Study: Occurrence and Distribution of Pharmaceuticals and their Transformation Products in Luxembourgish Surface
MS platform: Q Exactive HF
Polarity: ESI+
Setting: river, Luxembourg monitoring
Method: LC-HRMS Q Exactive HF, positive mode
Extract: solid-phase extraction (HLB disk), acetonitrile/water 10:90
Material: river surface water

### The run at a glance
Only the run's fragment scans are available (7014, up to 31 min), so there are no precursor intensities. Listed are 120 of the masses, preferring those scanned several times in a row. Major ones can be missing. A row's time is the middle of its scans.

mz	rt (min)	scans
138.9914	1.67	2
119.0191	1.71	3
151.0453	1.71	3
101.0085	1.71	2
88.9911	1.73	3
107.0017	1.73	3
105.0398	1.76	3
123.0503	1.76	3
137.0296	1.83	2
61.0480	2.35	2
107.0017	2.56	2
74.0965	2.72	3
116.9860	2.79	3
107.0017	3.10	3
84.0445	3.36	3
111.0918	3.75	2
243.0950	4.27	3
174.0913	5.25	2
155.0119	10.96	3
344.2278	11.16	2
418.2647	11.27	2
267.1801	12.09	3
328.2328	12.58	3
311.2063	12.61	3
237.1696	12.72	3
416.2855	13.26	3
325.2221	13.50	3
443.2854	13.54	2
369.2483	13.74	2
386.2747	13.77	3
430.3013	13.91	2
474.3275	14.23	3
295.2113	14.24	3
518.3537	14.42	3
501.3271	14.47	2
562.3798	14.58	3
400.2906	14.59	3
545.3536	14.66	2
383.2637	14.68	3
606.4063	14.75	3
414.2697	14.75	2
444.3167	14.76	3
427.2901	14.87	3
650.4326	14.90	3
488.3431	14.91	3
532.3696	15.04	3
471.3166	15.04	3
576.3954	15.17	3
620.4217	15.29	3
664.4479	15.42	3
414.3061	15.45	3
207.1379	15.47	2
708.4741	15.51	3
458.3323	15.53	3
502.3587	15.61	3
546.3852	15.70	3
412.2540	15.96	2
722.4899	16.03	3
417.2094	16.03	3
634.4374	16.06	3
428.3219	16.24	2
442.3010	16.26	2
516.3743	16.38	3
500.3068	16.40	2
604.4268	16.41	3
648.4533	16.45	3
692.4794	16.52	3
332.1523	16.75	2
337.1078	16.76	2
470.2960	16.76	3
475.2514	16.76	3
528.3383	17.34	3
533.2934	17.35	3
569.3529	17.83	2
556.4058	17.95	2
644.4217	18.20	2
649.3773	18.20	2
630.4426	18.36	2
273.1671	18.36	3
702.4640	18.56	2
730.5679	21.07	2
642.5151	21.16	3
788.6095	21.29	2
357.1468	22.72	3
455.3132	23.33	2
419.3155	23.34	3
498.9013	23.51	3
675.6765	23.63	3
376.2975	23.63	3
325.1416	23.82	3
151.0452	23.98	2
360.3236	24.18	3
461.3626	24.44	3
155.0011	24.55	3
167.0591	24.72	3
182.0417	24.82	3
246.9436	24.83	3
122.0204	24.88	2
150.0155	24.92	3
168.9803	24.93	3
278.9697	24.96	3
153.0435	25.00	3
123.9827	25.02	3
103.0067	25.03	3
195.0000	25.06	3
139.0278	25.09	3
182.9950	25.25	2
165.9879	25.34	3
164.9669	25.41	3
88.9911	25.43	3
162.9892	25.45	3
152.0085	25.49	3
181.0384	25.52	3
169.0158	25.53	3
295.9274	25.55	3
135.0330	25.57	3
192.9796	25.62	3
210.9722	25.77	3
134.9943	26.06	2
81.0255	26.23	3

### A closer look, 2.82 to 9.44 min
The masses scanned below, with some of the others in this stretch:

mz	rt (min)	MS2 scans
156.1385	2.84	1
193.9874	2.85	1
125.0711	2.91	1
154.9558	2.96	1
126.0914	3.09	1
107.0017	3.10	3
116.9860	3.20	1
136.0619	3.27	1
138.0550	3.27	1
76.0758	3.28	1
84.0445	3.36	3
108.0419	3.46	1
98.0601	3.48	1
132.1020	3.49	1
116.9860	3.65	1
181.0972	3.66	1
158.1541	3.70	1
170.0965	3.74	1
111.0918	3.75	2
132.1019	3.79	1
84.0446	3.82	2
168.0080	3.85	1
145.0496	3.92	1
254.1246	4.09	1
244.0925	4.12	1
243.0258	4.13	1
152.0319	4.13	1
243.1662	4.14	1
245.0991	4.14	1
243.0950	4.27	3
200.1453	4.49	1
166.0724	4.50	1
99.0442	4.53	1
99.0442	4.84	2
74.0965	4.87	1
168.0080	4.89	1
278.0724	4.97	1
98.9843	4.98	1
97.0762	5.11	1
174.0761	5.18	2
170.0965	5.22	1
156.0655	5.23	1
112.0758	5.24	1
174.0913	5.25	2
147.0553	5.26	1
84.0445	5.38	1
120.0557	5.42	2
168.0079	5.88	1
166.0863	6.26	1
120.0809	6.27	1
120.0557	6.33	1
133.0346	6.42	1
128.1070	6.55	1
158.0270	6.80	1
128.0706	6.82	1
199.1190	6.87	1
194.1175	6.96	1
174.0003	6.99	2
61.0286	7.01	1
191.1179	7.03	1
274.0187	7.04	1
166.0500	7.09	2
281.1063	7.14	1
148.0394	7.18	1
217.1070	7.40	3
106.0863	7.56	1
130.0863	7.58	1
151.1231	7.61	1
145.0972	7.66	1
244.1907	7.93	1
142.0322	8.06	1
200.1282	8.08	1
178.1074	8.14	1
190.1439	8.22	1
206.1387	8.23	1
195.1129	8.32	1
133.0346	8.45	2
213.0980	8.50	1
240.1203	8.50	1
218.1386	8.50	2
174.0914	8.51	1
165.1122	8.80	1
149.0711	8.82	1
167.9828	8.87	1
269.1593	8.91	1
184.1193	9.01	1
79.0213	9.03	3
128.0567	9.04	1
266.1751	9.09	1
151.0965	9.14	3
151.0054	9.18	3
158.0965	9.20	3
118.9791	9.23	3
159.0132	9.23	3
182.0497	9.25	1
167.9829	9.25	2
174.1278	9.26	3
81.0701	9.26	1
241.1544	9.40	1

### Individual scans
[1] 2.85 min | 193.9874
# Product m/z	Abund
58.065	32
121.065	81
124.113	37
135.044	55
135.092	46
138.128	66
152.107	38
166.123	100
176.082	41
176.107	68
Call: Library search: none. No formula scored well.

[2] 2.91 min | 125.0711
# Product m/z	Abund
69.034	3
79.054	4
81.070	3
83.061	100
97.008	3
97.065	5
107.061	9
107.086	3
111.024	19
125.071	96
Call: C6H9N2O+; most likely C6H8N2O as [M+H]+. No structure assigned.
Peaks: 83.061 C4H7N2+ loss of C2H2O; 107.061 C6H7N2+ loss of H2O; 125.071 C6H9N2O+ (precursor)
Candidates for C6H8N2O [M+H]+, with the chance of each: 1-(1-methylimidazol-2-yl)ethanone, CC(=O)c1nccn1C: 0.06; 1-(1,4-dihydropyrazin-2-yl)ethanone, CC(=O)C1=CNC=CN1: 0.03; 1-(4-methyl-4H-pyrazol-3-yl)ethanone, CC(=O)C1=NN=CC1C: 0.03; none of these: 0.88

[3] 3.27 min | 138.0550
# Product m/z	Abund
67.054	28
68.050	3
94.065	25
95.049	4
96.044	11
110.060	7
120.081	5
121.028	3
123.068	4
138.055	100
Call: The ion is C7H8NO2+.
Peaks: 67.054 C5H7+ loss of C2HNO2; 68.050 C4H6N+ loss of C3H2O2; 94.065 C6H8N+ loss of CO2; 95.049 C6H7O+ loss of HNCO; 96.044 C5H6NO+ loss of C2H2O; 110.060 C6H8NO+ loss of CO; 121.028 C7H5O2+ loss of NH3; 138.055 C7H8NO2+ (precursor)

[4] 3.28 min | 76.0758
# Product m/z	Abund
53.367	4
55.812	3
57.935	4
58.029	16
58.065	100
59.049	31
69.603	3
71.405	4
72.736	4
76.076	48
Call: C3H10NO+; most likely C3H9NO as [M+H]+. No structure assigned. Likely class: Organonitrogen compounds.
Peaks: 58.065 C3H8N+ loss of H2O; 59.049 C3H7O+ loss of NH3; 76.076 C3H10NO+ (precursor)
Candidates for C3H9NO [M+H]+, with the chance of each: Alaninol, CC(N)CO: 0.36; 3-Amino-1-propanol, NCCCO: 0.06; 1-Amino-2-propanol, CC(O)CN: 0.04; none of these: 0.54

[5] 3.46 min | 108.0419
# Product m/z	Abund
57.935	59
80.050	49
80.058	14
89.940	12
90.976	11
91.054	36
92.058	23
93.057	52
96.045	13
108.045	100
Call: C6H6NO+; most likely C6H5NO as [M+H]+. No structure assigned.

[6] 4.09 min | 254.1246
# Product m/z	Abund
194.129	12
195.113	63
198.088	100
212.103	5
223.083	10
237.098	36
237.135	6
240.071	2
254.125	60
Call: C10H16N5O3+; most likely C10H15N5O3 as [M+H]+. No structure assigned.
Peaks: 198.088 C8H12N3O3+ loss of C2H4N2; 212.103 C9H14N3O3+ loss of CH2N2; 223.083 C9H11N4O3+ loss of CH5N; 237.098 C10H13N4O3+ loss of NH3; 254.125 C10H16N5O3+ (precursor)

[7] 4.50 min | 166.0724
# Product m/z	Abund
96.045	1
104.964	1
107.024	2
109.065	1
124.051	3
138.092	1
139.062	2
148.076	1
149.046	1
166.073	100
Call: C6H8N5O+; most likely C6H7N5O as [M+H]+. No structure assigned.
Peaks: 107.024 C5H3N2O+ loss of CH5N3; 124.051 C5H6N3O+ loss of CH2N2; 139.062 C5H7N4O+ loss of HCN; 149.046 C6H5N4O+ loss of NH3; 166.073 C6H8N5O+ (precursor)
Candidates for C6H7N5O [M+H]+, with the chance of each: 7-MeG, Cn1cnc2nc(N)nc(O)c21: 0.39; 2-Pyrazinoylguanidine, NC(N)=NC(=O)c1cnccn1: 0.10; 2-amino-9-methyl-5H-purin-6-one, CN1C=NC2C(=O)N=C(N)N=C21: 0.10; none of these: 0.41

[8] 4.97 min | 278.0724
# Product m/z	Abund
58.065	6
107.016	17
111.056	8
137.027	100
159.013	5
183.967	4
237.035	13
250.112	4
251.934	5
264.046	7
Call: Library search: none. No formula scored well. Small ions: 111.056 C5H7N2O+, 58.065 C3H8N+.

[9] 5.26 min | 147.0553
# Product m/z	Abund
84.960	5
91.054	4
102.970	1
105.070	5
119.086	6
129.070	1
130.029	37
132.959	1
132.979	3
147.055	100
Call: C8H7N2O+; most likely C8H6N2O as [M+H]+. No structure assigned.
Peaks: 91.054 C7H7+ loss of CN2O; 147.055 C8H7N2O+ (precursor)

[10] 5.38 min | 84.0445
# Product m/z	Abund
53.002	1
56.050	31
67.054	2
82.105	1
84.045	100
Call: C4H6NO+; most likely C4H5NO as [M+H]+. No structure assigned.
Peaks: 56.050 C3H6N+ loss of CO; 84.045 C4H6NO+ (precursor)

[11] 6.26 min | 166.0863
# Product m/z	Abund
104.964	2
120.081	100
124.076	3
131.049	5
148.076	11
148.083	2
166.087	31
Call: C9H11NO2, seen as [M+H]+; assigned to Phenylalanine, NC(Cc1ccccc1)C(=O)O. Likely class: Carboxylic acids and derivatives.
Peaks: 120.081 C8H10N+ phenylalanine immonium; 131.049 C9H7O+ loss of H2O + NH3; 148.076 C9H10NO+ loss of H2O; 166.087 C9H12NO2+ (precursor)
Candidates for C9H11NO2 [M+H]+, with the chance of each: Phenylalanine, NC(Cc1ccccc1)C(=O)O: 0.91; none of these: 0.09

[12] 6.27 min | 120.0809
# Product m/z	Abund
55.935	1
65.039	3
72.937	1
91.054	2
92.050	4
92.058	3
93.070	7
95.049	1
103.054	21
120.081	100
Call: The ion is C8H10N+. Likely class: Organonitrogen compounds. May be an in-source fragment.
Peaks: 65.039 C5H5+ loss of C3H5N; 91.054 C7H7+ loss of CH3N; 92.050 C6H6N+ loss of C2H4; 93.070 C7H9+ loss of HCN; 103.054 C8H7+ loss of NH3; 120.081 C8H10N+ (precursor)

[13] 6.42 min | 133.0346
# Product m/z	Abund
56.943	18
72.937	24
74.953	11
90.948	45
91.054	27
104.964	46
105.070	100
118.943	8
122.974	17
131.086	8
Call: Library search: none. No formula scored well.

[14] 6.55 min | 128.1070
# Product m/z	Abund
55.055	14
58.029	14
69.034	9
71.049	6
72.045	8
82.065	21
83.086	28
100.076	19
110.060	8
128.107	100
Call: C7H14NO+; most likely C7H13NO as [M+H]+. No structure assigned.
Peaks: 55.055 C4H7+ loss of C3H7NO; 58.029 C2H4NO+ loss of C5H10; 69.034 C4H5O+ loss of C3H9N; 71.049 C4H7O+ loss of C3H7N; 72.045 C3H6NO+ loss of C4H8; 82.065 C5H8N+ loss of C2H6O; 83.086 C6H11+ loss of CH3NO; 100.076 C5H10NO+ loss of C2H4; 128.107 C7H14NO+ (precursor)

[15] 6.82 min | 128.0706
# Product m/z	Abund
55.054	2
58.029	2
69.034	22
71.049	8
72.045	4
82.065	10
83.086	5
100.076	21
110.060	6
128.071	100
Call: C6H10NO2+; most likely C6H9NO2 as [M+H]+. No structure assigned.
Peaks: 55.054 C4H7+ loss of C2H3NO2; 58.029 C2H4NO+ loss of C4H6O; 69.034 C4H5O+ loss of C2H5NO; 71.049 C4H7O+ loss of C2H3NO; 72.045 C3H6NO+ loss of C3H4O; 82.065 C5H8N+ loss of CH2O2; 100.076 C5H10NO+ loss of CO; 110.060 C6H8NO+ loss of H2O; 128.071 C6H10NO2+ (precursor)

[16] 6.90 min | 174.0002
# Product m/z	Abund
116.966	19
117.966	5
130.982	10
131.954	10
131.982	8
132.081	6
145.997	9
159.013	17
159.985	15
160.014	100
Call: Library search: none. No formula scored well. Mass differences fit C3H6 to 131.954.

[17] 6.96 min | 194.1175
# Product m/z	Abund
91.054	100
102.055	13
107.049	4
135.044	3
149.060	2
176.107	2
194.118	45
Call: The ion is C11H16NO2+.
Peaks: 91.054 C7H7+; 102.055 C4H8NO2+ loss of C7H8; 107.049 C7H7O+ loss of C4H9NO; 194.118 C11H16NO2+ (precursor)

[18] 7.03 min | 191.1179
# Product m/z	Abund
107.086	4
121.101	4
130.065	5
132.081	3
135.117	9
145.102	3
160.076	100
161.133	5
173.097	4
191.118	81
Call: C11H15N2O+; most likely C11H14N2O as [M+H]+. No structure assigned.
Peaks: 121.101 C9H13+ loss of C2H2N2O; 130.065 C9H8N+ loss of C2H7NO; 135.117 C10H15+ loss of CN2O; 160.076 C10H10NO+ loss of CH5N; 191.118 C11H15N2O+ (precursor)
Candidates for C11H14N2O [M+H]+, with the chance of each: N-Methylserotonin, CNCCc1c[nH]c2ccc(O)cc12: 0.21; alline, CN1CCC2(O)c3ccccc3NC12: 0.05; none of these: 0.74

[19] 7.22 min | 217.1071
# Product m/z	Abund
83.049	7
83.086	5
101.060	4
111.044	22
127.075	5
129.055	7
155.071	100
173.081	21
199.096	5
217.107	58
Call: The ion is C10H17O5+.
Peaks: 83.049 C5H7O+; 83.086 C6H11+; 101.060 C5H9O2+; 111.044 C6H7O2+; 127.075 C7H11O2+ loss of C3H6O3; 129.055 C6H9O3+ loss of C4H8O2; 155.071 C8H11O3+ loss of C2H6O2; 173.081 C8H13O4+ loss of C2H4O; 199.096 C10H15O4+ loss of H2O; 217.107 C10H17O5+ (precursor)

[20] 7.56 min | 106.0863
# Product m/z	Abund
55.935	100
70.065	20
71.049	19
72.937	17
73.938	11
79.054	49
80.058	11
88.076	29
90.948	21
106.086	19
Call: C4H12NO2+; most likely C4H11NO2 as [M+H]+. No structure assigned.

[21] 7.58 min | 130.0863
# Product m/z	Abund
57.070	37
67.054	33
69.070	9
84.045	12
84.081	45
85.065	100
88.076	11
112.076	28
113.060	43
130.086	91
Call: C6H12NO2+; most likely C6H11NO2 as [M+H]+. No structure assigned.
Peaks: 57.070 C4H9+ loss of C2H3NO2; 67.054 C5H7+ loss of CH5NO2; 69.070 C5H9+ loss of CH3NO2; 84.045 C4H6NO+ loss of C2H6O; 84.081 C5H10N+ loss of CH2O2; 85.065 C5H9O+ loss of CH3NO; 88.076 C4H10NO+ loss of C2H2O; 112.076 C6H10NO+ loss of H2O; 113.060 C6H9O2+ loss of NH3; 130.086 C6H12NO2+ (precursor)

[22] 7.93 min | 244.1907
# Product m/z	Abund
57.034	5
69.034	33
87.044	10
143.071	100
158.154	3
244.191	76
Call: C13H26NO3+; most likely C13H26NO3 as [M]+. No structure assigned.
Peaks: 57.034 C3H5O+; 69.034 C4H5O+; 87.044 C4H7O2+; 143.071 C7H11O3+; 244.191 C13H26NO3+ (precursor)
Candidates for C13H26NO3 [M]+, with the chance of each: C=C(C)C(=O)OCC(O)C[N+](CC)(CC)CC: 0.12; none of these: 0.88

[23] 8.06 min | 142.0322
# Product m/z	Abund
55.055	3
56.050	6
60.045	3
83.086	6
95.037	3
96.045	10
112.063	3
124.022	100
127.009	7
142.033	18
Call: The ion is C6H8NOS+.
Peaks: 56.050 C3H6N+ loss of C3H2OS; 96.045 C5H6NO+ loss of CH2S; 124.022 C6H6NS+ loss of H2O; 142.033 C6H8NOS+ (precursor)

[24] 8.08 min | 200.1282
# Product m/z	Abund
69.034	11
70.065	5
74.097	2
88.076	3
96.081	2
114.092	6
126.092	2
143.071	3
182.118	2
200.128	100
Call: The ion is C10H18NO3+.
Peaks: 69.034 C4H5O+; 70.065 C4H8N+; 74.097 C4H12N+; 88.076 C4H10NO+; 96.081 C6H10N+; 114.092 C6H12NO+ loss of C4H6O2; 126.092 C7H12NO+ loss of C3H6O2; 143.071 C7H11O3+ loss of C3H7N; 182.118 C10H16NO2+ loss of H2O; 200.128 C10H18NO3+ (precursor)

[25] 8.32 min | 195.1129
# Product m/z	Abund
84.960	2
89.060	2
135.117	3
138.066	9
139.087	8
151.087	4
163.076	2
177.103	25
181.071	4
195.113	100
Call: The ion is C10H15N2O2+.
Peaks: 139.087 C7H11N2O+ loss of C3H4O; 151.087 C8H11N2O+ loss of C2H4O; 177.103 C10H13N2O+ loss of H2O; 195.113 C10H15N2O2+ (precursor)

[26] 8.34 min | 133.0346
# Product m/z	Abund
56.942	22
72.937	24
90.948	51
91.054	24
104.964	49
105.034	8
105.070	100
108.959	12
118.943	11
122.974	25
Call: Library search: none. No formula scored well.

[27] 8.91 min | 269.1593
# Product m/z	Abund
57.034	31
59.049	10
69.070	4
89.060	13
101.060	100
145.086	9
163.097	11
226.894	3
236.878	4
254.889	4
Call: C11H25O7+; most likely C11H24O7 as [M+H]+. No structure assigned.
Peaks: 57.034 C3H5O+; 59.049 C3H7O+; 89.060 C4H9O2+; 101.060 C5H9O2+; 145.086 C7H13O3+; 163.097 C7H15O4+
Candidates for C11H24O7 [M+H]+, with the chance of each: 1,3-bis[2-(2-hydroxyethoxy)ethoxy]propan-2-ol, OCCOCCOCC(O)COCCOCCO: 0.21; 2-[2-[2,3-bis(2-hydroxyethoxy)propoxy]ethoxy]ethanol, OCCOCCOCC(COCCO)OCCO: 0.09; 2-[2-[1,3-bis(2-hydroxyethoxy)propan-2-yloxy]ethoxy]ethanol, OCCOCCOC(COCCO)COCCO: 0.07; OCCOCCOCC(CO)OCCOCCO (in silico): 0.03; none of these: 0.60

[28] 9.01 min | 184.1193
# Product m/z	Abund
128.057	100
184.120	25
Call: C7H14N5O+; most likely C7H13N5O as [M+H]+. No structure assigned. Likely class: Triazines.
Candidates for C7H13N5O [M+H]+, with the chance of each: Terbutylazine-desethyl-2-hydroxy, CC(C)(C)Nc1nc(N)nc(O)n1: 0.30; none of these: 0.70

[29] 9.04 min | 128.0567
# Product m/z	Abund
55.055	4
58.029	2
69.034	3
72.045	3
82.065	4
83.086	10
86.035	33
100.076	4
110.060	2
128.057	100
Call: C3H6N5O+; most likely C3H5N5O as [M+H]+. No structure assigned. Likely class: Triazines.
Candidates for C3H5N5O [M+H]+, with the chance of each: Ammeline, Nc1nc(N)nc(O)n1: 0.42; none of these: 0.58

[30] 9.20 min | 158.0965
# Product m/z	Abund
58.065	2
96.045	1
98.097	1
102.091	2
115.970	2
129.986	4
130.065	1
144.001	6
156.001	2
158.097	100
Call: Best ion formula, uncertain: C11H12N+. This ion alone may not settle the call.

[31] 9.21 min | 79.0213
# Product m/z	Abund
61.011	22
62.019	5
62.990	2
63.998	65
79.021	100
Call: C2H6OS, seen as [M+H]+; assigned to Dimethyl sulfoxide, C[S+](C)[O-].
Peaks: 61.011 C2H5S+ loss of H2O; 79.021 C2H7OS+ (precursor)
Candidates for C2H6OS [M+H]+, with the chance of each: Dimethyl sulfoxide, C[S+](C)[O-]: 0.90; none of these: 0.10

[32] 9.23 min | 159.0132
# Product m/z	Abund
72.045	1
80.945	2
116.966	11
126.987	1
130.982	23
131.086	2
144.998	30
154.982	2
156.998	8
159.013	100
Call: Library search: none. No formula scored well. Mass differences fit C2H4 to 130.982, C3H6 to 116.966.

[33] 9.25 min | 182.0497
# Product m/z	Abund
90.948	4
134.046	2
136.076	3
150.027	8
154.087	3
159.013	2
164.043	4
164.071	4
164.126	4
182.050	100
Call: Best ion formula, uncertain: C6H8N5S+. This spectrum alone may not be enough to confirm it.

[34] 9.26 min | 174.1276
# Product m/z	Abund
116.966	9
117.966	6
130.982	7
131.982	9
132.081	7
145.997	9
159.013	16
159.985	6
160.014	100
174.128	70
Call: Best ion formula, uncertain: C12H16N+. This spectrum alone may not be enough to confirm it. Much of the strong signal is not assigned to this ion.

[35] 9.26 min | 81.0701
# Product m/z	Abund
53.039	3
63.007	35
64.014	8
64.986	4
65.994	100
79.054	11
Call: The ion is C6H9+. May be an in-source fragment.

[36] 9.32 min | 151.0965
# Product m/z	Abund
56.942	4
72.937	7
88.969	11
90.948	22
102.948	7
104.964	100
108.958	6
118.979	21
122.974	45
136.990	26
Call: C6H15O4+; most likely C6H14O4 as [M+H]+. No structure assigned. Much of the strong signal is not assigned to this ion.

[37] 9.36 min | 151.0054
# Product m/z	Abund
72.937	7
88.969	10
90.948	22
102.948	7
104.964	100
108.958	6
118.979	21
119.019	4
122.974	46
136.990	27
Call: Likely inorganic or metal-containing ion.

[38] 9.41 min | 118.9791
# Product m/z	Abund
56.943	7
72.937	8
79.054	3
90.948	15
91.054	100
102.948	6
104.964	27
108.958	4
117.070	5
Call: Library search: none. No formula scored well. Mass differences fit C2H4 to 90.948.

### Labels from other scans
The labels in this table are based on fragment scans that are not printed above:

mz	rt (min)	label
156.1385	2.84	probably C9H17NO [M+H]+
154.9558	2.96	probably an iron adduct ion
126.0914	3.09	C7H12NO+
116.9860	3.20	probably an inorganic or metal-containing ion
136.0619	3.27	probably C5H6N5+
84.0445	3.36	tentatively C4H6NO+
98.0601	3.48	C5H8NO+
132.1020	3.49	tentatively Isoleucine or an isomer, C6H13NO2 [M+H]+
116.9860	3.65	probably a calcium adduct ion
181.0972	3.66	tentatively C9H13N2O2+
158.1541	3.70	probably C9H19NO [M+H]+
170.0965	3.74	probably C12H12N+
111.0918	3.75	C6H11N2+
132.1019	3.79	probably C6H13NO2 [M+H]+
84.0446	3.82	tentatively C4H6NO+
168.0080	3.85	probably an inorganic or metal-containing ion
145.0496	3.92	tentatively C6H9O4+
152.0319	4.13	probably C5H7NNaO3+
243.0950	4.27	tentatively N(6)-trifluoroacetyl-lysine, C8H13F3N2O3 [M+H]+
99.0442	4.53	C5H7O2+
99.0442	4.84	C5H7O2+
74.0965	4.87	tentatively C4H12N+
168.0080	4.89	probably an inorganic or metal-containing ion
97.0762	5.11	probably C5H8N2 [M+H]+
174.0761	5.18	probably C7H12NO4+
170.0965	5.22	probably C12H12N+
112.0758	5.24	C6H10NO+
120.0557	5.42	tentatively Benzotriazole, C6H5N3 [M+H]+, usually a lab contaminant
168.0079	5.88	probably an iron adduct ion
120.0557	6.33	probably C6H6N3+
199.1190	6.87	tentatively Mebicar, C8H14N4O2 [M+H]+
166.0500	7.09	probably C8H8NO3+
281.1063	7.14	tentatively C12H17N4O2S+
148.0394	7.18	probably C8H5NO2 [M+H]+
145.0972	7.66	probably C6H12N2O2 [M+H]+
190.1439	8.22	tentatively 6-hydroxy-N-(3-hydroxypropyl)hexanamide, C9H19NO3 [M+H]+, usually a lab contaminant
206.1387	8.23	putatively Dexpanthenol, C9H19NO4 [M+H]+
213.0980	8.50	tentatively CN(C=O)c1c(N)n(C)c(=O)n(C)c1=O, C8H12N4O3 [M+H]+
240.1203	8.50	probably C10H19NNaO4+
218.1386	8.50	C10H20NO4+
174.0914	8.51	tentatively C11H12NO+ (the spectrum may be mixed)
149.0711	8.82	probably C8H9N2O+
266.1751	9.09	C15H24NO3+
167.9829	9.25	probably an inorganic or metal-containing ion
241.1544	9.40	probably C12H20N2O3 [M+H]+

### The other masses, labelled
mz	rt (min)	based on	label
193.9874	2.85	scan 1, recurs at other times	unlabelled (perhaps background, or a peak's tail)
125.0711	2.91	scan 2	probably C6H8N2O [M+H]+
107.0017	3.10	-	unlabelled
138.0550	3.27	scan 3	C7H8NO2+
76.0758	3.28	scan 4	probably C3H9NO [M+H]+
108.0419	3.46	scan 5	probably C6H5NO [M+H]+
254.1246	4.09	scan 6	probably C10H15N5O3 [M+H]+
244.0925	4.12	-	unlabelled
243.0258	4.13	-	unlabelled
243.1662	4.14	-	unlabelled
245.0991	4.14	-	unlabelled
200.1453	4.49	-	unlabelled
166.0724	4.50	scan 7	probably C6H7N5O [M+H]+
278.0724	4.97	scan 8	unlabelled
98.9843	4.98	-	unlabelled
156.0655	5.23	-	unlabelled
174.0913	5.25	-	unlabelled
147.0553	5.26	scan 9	probably C8H6N2O [M+H]+
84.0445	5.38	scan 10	probably C4H5NO [M+H]+
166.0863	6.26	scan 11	Phenylalanine, C9H11NO2 [M+H]+
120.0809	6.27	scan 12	C8H10N+
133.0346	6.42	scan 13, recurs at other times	unlabelled (perhaps background, or a peak's tail)
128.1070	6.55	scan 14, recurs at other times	probably C7H13NO [M+H]+ (perhaps background, or a peak's tail)
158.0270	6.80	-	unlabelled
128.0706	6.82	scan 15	probably C6H9NO2 [M+H]+
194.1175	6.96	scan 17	C11H16NO2+
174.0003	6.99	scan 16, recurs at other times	unlabelled (perhaps background, or a peak's tail)
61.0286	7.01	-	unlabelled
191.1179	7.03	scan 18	probably C11H14N2O [M+H]+
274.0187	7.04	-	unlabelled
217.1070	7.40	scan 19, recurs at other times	C10H17O5+ (perhaps background, or a peak's tail)
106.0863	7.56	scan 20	probably C4H11NO2 [M+H]+
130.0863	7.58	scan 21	probably C6H11NO2 [M+H]+
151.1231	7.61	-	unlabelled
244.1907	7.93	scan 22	probably C13H26NO3 [M]+
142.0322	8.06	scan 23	C6H8NOS+
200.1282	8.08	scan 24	C10H18NO3+
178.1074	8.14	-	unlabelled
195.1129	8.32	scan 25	C10H15N2O2+
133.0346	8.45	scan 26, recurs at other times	unlabelled (perhaps background, or a peak's tail)
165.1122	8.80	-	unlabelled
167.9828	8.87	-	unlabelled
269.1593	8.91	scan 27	probably C11H24O7 [M+H]+
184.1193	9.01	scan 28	probably C7H13N5O [M+H]+
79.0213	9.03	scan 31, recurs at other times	Dimethyl sulfoxide, C2H6OS [M+H]+, usually a lab contaminant (perhaps background, or a peak's tail)
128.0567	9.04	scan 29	probably C3H5N5O [M+H]+
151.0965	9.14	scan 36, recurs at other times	probably C6H14O4 [M+H]+ (the spectrum may be mixed) (perhaps background, or a peak's tail)
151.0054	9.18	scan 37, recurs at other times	probably an inorganic or metal-containing ion (perhaps background, or a peak's tail)
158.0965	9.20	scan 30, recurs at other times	tentatively C11H12N+ (perhaps background, or a peak's tail)
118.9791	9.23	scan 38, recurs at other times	unlabelled (perhaps background, or a peak's tail)
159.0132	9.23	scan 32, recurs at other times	unlabelled (perhaps background, or a peak's tail)
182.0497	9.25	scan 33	tentatively C6H8N5S+
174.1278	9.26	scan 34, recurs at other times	tentatively C12H16N+ (the spectrum may be mixed) (perhaps background, or a peak's tail)
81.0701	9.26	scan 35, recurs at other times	probably C6H9+ (perhaps background, or a peak's tail)